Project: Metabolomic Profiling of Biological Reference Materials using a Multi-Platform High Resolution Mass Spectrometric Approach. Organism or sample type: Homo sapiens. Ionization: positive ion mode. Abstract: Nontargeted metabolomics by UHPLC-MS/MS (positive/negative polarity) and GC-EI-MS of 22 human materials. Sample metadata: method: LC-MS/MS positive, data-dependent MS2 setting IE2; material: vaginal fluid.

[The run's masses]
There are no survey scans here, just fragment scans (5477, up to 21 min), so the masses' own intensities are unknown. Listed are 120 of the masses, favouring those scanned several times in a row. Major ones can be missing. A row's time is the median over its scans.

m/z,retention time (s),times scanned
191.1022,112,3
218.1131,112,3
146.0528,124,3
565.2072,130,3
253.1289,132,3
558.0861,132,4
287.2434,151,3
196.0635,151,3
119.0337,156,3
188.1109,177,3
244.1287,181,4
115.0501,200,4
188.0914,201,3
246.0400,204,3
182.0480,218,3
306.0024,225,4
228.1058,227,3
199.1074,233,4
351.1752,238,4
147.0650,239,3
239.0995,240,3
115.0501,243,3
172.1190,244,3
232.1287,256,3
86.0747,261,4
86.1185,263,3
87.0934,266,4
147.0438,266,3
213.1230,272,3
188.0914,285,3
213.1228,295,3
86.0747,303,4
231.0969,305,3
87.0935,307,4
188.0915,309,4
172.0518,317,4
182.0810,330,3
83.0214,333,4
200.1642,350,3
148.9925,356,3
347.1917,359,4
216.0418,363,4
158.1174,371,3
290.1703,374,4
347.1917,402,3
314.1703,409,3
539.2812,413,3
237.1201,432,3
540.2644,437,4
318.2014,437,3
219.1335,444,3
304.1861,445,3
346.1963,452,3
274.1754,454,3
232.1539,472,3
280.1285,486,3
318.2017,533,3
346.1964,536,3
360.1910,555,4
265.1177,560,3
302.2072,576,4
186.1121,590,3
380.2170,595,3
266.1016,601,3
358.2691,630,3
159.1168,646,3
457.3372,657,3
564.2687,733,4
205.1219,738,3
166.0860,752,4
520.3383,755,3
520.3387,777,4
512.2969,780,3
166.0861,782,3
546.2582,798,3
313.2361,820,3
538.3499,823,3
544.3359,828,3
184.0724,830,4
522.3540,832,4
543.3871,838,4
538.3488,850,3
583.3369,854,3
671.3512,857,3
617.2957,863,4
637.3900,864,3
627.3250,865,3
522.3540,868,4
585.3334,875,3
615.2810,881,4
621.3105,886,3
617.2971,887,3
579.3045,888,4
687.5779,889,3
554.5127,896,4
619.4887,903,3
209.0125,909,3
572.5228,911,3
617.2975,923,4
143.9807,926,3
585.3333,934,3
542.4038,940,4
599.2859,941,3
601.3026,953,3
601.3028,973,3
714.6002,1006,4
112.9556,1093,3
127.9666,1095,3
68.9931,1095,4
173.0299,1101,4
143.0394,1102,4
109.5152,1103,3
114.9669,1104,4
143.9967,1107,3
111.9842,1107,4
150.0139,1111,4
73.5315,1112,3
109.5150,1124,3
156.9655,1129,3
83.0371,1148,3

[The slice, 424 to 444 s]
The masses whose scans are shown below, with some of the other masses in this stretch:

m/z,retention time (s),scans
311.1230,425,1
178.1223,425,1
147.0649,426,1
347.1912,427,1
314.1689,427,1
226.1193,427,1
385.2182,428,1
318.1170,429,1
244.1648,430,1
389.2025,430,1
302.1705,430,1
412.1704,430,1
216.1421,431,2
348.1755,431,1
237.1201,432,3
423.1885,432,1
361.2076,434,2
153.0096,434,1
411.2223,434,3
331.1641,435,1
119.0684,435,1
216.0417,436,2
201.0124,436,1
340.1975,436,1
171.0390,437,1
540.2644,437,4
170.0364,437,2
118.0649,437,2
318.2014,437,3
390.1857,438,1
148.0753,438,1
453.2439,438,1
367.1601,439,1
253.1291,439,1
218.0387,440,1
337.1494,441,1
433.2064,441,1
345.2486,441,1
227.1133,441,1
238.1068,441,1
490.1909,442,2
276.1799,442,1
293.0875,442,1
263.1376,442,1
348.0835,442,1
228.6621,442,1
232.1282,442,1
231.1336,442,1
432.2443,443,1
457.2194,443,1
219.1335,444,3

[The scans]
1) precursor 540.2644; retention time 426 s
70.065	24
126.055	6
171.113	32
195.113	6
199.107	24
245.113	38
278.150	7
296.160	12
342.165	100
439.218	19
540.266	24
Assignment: Low-mass fragments fit 171.113 C8H15N2O2+, 126.055 C6H8NO2+, 70.065 C4H8N+. Possible markers: 70.065 (proline immonium).

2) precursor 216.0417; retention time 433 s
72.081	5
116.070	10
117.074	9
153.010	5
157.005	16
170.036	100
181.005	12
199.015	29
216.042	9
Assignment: Neutral formula C9H10ClNO3 ([M+H]+); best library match 3-Chlorotyrosine, SMILES NC(Cc1ccc(O)c(Cl)c1)C(=O)O. Belongs to Carboxylic acids and derivatives.
Peak assignments: 153.010 C8H6ClO+ (CH5NO2 lost); 157.005 C7H6ClO2+ (C2H5NO lost); 170.036 C8H9ClNO+ (CH2O2 lost); 181.005 C9H6ClO2+ (H2O + NH3 lost); 199.015 C9H8ClO3+ (NH3 lost); 216.042 C9H11ClNO3+ (precursor)

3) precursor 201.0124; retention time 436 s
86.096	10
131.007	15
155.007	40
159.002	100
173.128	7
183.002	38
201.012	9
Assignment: Neutral losses: H2O to 183.002, C2H2O to 159.002, CH2O2 to 155.007.

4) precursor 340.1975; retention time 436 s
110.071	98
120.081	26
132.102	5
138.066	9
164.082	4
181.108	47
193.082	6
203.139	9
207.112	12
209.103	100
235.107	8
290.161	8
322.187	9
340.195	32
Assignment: Tentatively CC(C)CC(N)C(=O)NC(Cc1cnc[nH]1)C(=O)NC(C)C(=O)O or a related isomer (C15H25N5O4, [M+H]+). Likely class: Polypeptides.
Peak assignments: 110.071 C5H8N3+; 120.081 C8H10N+; 132.102 C6H14NO2+; 138.066 C6H8N3O+; 164.082 C8H10N3O+; 181.108 C8H13N4O+; 203.139 C9H19N2O3+; 207.112 C11H15N2O2+; 209.103 C9H13N4O2+; 235.107 C12H15N2O3+; 290.161 C14H20N5O2+; 322.187 C15H24N5O3+ (H2O lost); 340.195 C15H26N5O4+ (precursor)

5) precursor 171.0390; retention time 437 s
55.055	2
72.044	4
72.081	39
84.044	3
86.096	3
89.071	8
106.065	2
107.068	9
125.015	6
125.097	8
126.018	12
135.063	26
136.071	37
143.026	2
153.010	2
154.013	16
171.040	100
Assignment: Neutral losses: NH3 to 154.013, HCl to 135.063, CH3NO to 126.018. Low-mass fragments fit 154.013 C6H4NO4+, 126.018 C5H4NO3+, 84.044 C4H6NO+, 72.044 C3H6NO+.

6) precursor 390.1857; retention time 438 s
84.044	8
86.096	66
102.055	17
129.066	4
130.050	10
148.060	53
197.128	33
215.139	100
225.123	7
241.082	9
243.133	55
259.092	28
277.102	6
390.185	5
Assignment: Tentatively Leu-Glu-Glu, CC(C)CC(N)C(=O)NC(CCC(=O)O)C(=O)NC(CCC(=O)O)C(=O)O or a related isomer (C16H27N3O8, [M+H]+).
Candidates for C16H27N3O8 [M+H]+, with the chance of each: 0.40 Leu-Glu-Glu, CC(C)CC(N)C(=O)NC(CCC(=O)O)C(=O)NC(CCC(=O)O)C(=O)O; 0.06 Ile-Glu-Glu, CCC(C)C(N)C(=O)NC(CCC(=O)O)C(=O)NC(CCC(=O)O)C(=O)O; 0.54 none of these
Peak assignments: 84.044 C4H6NO+; 86.096 C5H12N+; 102.055 C4H8NO2+; 129.066 C5H9N2O2+; 130.050 C5H8NO3+; 148.060 C5H10NO4+; 197.128 C10H17N2O2+; 215.139 C10H19N2O3+; 225.123 C11H17N2O3+; 241.082 C10H13N2O5+; 243.133 C11H19N2O4+; 259.092 C10H15N2O6+; 277.102 C10H17N2O7+; 390.185 C16H28N3O8+ (precursor)

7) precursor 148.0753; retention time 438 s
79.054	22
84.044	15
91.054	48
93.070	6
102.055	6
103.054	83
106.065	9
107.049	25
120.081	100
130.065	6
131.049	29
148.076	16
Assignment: The ion is C9H10NO+.
Peak assignments: 79.054 C6H7+ (C3H3NO lost); 84.044 C4H6NO+ (C5H4 lost); 91.054 C7H7+ (C2H3NO lost); 93.070 C7H9+ (C2HNO lost); 103.054 C8H7+ (CH3NO lost); 106.065 C7H8N+ (C2H2O lost); 107.049 C7H7O+ (C2H3N lost); 120.081 C8H10N+ (CO lost); 130.065 C9H8N+ (H2O lost); 131.049 C9H7O+ (NH3 lost); 148.076 C9H10NO+ (precursor)

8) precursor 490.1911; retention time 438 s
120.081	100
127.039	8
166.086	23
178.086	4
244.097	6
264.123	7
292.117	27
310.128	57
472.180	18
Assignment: The ion is C21H32NO12+. Likely class: Carboxylic acids and derivatives.
Peak assignments: 120.081 C8H10N+; 127.039 C6H7O3+; 166.086 C9H12NO2+; 178.086 C10H12NO2+; 244.097 C14H14NO3+; 264.123 C14H18NO4+; 292.117 C15H18NO5+; 310.128 C15H20NO6+; 472.180 C21H30NO11+ (H2O lost)

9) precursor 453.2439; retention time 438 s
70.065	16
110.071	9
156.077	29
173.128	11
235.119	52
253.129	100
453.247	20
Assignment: Likely formula C20H32N6O6 ([M+H]+, ion C20H33N6O6+).
Candidates for C20H32N6O6 [M+H]+, with the chance of each: 0.04 CC(C)CC(NC(=O)C(N)CO)C(=O)N1CCCC1C(=O)NC(Cc1cnc[nH]1)C(=O)O (in silico); 0.04 CCC(C)C(NC(=O)C(N)CO)C(=O)N1CCCC1C(=O)NC(Cc1cnc[nH]1)C(=O)O (in silico); 0.03 CC(C)C(NC(=O)C(N)C(C)O)C(=O)N1CCCC1C(=O)NC(Cc1cnc[nH]1)C(=O)O (in silico); 0.89 none of these
Peak assignments: 70.065 C4H8N+; 110.071 C5H8N3+; 156.077 C6H10N3O2+; 173.128 C8H17N2O2+; 235.119 C11H15N4O2+; 253.129 C11H17N4O3+; 453.247 C20H33N6O6+ (precursor)

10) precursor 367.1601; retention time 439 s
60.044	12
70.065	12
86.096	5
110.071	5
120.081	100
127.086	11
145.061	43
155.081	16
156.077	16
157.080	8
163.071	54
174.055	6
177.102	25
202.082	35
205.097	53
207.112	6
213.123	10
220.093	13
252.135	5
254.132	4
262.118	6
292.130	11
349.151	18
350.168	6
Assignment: Likely formula C16H22N4O6 ([M+H]+, ion C16H23N4O6+). Likely class: Polypeptides.
Candidates for C16H22N4O6 [M+H]+, with the chance of each: 0.13 NC(Cc1ccccc1)C(=O)NCC(=O)NCC(=O)NC(CO)C(=O)O (in silico); 0.08 NC(Cc1ccccc1)C(=O)NCC(=O)NC(CO)C(=O)NCC(=O)O (in silico); 0.79 none of these
Peak assignments: 60.044 C2H6NO+; 70.065 C4H8N+; 86.096 C5H12N+; 110.071 C5H8N3+; 120.081 C8H10N+; 127.086 C6H11N2O+; 145.061 C5H9N2O3+; 155.081 C7H11N2O2+; 156.077 C6H10N3O2+; 163.071 C5H11N2O4+; 174.055 C10H8NO2+; 177.102 C10H13N2O+; 202.082 C7H12N3O4+; 205.097 C11H13N2O2+; 207.112 C11H15N2O2+; 213.123 C10H17N2O3+; 252.135 C12H18N3O3+; 262.118 C13H16N3O3+; 292.130 C14H18N3O4+ (C2H5NO2 lost); 349.151 C16H21N4O5+ (H2O lost)

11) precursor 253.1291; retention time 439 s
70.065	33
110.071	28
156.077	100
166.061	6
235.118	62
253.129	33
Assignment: The ion is C11H17N4O3+. Likely class: Carboxylic acids and derivatives.
Peak assignments: 70.065 C4H8N+; 110.071 C5H8N3+; 156.077 C6H10N3O2+ (C5H7NO lost); 166.061 C7H8N3O2+ (C4H9NO lost); 235.118 C11H15N4O2+ (H2O lost); 253.129 C11H17N4O3+ (precursor)

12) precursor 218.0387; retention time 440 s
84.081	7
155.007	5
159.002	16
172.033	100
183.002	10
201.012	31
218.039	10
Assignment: The ion is C9H11ClNO3+. The selected precursor is its M+2 isotope peak.

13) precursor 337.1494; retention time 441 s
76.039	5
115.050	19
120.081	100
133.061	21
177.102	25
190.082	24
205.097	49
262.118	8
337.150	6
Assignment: Likely formula C15H20N4O5 ([M+H]+, ion C15H21N4O5+). Likely class: Polypeptides.
Candidates for C15H20N4O5 [M+H]+, with the chance of each: 0.21 NC(Cc1ccccc1)C(=O)NCC(=O)NCC(=O)NCC(=O)O (in silico); 0.79 none of these
Peak assignments: 76.039 C2H6NO2+; 115.050 C4H7N2O2+; 120.081 C8H10N+; 133.061 C4H9N2O3+; 177.102 C10H13N2O+; 190.082 C6H12N3O4+; 205.097 C11H13N2O2+; 262.118 C13H16N3O3+ (C2H5NO2 lost); 337.150 C15H21N4O5+ (precursor)

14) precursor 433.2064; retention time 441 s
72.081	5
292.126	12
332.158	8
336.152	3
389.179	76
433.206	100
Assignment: Likely formula C19H30N4O6 ([M+Na]+, ion C19H30N4NaO6+). Likely class: Polypeptides. Another ion of the same compound would help confirm this.
Peak assignments: 72.081 C4H10N+; 292.126 C12H19N3NaO4+; 332.158 C15H23N3NaO4+; 336.152 C14H23N3NaO5+ (C5H7NO lost); 389.179 C17H26N4NaO5+ (C2H4O lost); 433.206 C19H30N4NaO6+ (precursor)

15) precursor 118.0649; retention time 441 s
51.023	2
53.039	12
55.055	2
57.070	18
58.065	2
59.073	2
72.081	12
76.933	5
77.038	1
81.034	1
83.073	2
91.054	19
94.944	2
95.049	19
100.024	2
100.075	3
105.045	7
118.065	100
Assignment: Ion formula probably C8H8N+.

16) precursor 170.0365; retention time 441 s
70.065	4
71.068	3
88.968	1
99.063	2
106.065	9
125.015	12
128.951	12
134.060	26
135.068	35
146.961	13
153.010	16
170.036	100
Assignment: The ion is C8H9ClNO+. Possibly formed in the source.
Peak assignments: 70.065 C4H8N+ (C4HClO lost); 106.065 C7H8N+ (CHClO lost); 125.015 C7H6Cl+ (CH3NO lost); 134.060 C8H8NO+ (HCl lost); 135.068 C8H9NO+•; 153.010 C8H6ClO+ (NH3 lost); 170.036 C8H9ClNO+ (precursor)

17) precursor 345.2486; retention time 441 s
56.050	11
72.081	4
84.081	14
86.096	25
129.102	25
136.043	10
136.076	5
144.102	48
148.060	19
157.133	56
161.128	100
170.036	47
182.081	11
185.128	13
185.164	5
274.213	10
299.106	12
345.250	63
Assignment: Likely formula C16H32N4O4 ([M+H]+, ion C16H33N4O4+).
Peak assignments: 56.050 C3H6N+; 72.081 C4H10N+; 84.081 C5H10N+; 86.096 C5H12N+; 129.102 C6H13N2O+; 136.076 C8H10NO+; 144.102 C7H14NO2+; 148.060 C5H10NO4+; 157.133 C8H17N2O+; 161.128 C7H17N2O2+; 170.036 C11H6O2+•; 182.081 C9H12NO3+; 185.128 C9H17N2O2+; 185.164 C10H21N2O+; 274.213 C13H28N3O3+ (C3H5NO lost); 345.250 C16H33N4O4+ (precursor)

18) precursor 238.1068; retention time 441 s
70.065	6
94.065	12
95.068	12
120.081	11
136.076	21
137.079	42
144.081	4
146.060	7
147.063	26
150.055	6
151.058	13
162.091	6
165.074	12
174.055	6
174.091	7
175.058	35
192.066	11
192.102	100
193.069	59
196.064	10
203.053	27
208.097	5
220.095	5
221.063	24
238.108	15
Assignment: Likely formula C12H15NO4 ([M+H]+, ion C12H16NO4+). Much of the strong signal is not assigned to this ion.

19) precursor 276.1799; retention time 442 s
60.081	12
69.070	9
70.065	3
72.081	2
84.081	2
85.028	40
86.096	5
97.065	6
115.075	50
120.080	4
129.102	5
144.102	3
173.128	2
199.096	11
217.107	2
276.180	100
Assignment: Lipid: CAR 6:0;O (C13H25NO5, [M+H]+). The places of the oxygens and of any double bond are not determined.
Peak assignments: 60.081 C3H10N+; 69.070 C5H9+; 70.065 C4H8N+; 72.081 C4H10N+; 84.081 C5H10N+; 85.028 C4H5O2+; 86.096 C5H12N+; 97.065 C6H9O+; 115.075 C6H11O2+; 120.080 C8H10N+; 144.102 C7H14NO2+; 199.096 C10H15O4+; 217.107 C10H17O5+ (C3H9N lost); 276.180 C13H26NO5+ (precursor)

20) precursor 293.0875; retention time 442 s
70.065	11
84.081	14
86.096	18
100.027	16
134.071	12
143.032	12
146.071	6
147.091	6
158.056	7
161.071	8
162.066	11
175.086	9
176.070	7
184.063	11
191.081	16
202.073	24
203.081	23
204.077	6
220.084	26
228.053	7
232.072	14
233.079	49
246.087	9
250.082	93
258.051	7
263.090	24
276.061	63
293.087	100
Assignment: Likely formula C12H12N4O5 ([M+H]+, ion C12H13N4O5+).
Peak assignments: 70.065 C4H8N+; 134.071 C7H8N3+; 143.032 C4H5N3O3+•; 146.071 C8H8N3+; 147.091 C9H11N2+; 158.056 C5H8N3O3+; 161.071 C9H9N2O+; 162.066 C8H8N3O+; 175.086 C10H11N2O+; 176.070 C10H10NO2+; 184.063 C11H8N2O+•; 191.081 C10H11N2O2+; 202.073 C11H10N2O2+•; 203.081 C11H11N2O2+ (CH2N2O3 lost); 220.084 C11H12N2O3+•; 232.072 C11H10N3O3+ (CH3NO2 lost); 233.079 C11H11N3O3+•; 250.082 C11H12N3O4+ (HNCO lost); 258.051 C12H8N3O4+ (H2O + NH3 lost); 276.061 C12H10N3O5+ (NH3 lost); 293.087 C12H13N4O5+ (precursor)

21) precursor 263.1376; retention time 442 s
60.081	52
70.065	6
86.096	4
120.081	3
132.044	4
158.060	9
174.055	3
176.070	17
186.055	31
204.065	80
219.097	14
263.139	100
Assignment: The ion is C14H19N2O3+.
Candidates for C14H18N2O3 [M]+, with the chance of each: 0.10 C[N+](C)(C)C(Cc1c[nH]c2ccc(O)cc12)C(=O)[O-]; 0.90 none of these
Peak assignments: 60.081 C3H10N+; 70.065 C4H8N+; 86.096 C5H12N+; 120.081 C8H10N+; 132.044 C8H6NO+; 158.060 C10H8NO+; 174.055 C10H8NO2+ (C4H11NO lost); 176.070 C10H10NO2+ (C4H9NO lost); 186.055 C11H8NO2+; 204.065 C11H10NO3+ (C3H9N lost); 263.139 C14H19N2O3+ (precursor)

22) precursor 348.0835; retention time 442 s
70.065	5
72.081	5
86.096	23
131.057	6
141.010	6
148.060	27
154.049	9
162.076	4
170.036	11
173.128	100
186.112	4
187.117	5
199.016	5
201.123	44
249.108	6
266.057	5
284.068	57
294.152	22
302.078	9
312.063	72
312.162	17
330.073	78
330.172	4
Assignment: Neutral losses: H2O to 330.073, 2 H2O to 312.063, CH2O2 + H2O to 284.068. Low-mass fragments fit 154.049 C7H8NO3+, 148.060 C5H10NO4+, 86.096 C5H12N+, 72.081 C4H10N+, 70.065 C4H8N+. Possible markers: 86.096 (leucine or isoleucine immonium).

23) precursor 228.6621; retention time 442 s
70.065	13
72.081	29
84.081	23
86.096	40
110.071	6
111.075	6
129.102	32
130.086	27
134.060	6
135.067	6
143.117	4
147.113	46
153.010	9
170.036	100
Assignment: No annotation.

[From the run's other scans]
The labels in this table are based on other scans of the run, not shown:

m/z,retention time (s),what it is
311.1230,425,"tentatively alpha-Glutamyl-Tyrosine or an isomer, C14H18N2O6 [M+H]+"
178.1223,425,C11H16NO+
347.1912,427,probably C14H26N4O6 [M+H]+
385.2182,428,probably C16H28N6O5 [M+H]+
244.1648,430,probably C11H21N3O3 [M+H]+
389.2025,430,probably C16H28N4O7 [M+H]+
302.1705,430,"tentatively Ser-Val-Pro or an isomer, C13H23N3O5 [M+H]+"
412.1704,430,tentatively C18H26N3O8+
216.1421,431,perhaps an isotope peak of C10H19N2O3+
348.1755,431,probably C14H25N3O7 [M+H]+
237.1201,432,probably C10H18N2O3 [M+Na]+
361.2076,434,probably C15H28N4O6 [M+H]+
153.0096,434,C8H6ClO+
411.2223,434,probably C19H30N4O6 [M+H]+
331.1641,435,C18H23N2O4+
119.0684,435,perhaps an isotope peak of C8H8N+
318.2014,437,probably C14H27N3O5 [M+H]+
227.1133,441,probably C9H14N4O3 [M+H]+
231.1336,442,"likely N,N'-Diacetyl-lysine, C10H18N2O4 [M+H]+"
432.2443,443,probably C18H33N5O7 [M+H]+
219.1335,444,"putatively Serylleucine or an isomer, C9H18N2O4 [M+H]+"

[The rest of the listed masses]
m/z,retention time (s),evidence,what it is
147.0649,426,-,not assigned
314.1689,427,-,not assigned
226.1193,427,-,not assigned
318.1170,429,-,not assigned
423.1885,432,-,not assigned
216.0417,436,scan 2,"putatively 3-Chlorotyrosine, C9H10ClNO3 [M+H]+"
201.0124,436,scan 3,not assigned
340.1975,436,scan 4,"tentatively CC(C)CC(N)C(=O)NC(Cc1cnc[nH]1)C(=O)NC(C)C(=O)O or an isomer, C15H25N5O4 [M+H]+"
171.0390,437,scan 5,not assigned
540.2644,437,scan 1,not assigned
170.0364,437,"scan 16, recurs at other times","C8H9ClNO+ (perhaps background, or a peak's tail)"
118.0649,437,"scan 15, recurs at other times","tentatively C8H8N+ (perhaps background, or a peak's tail)"
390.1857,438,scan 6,"tentatively Leu-Glu-Glu or an isomer, C16H27N3O8 [M+H]+"
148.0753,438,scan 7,C9H10NO+
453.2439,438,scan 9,probably C20H32N6O6 [M+H]+
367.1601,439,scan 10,probably C16H22N4O6 [M+H]+
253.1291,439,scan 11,C11H17N4O3+
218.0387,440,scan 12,perhaps an isotope peak of C9H11ClNO3+
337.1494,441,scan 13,probably C15H20N4O5 [M+H]+
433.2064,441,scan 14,probably C19H30N4O6 [M+Na]+
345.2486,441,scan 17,probably C16H32N4O4 [M+H]+
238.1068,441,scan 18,probably C12H15NO4 [M+H]+ (the spectrum may be mixed)
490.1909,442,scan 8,C21H32NO12+
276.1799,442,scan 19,"CAR 6:0;O, C13H25NO5 [M+H]+"
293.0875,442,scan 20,probably C12H12N4O5 [M+H]+
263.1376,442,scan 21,C14H19N2O3+
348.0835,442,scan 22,not assigned
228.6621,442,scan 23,not assigned
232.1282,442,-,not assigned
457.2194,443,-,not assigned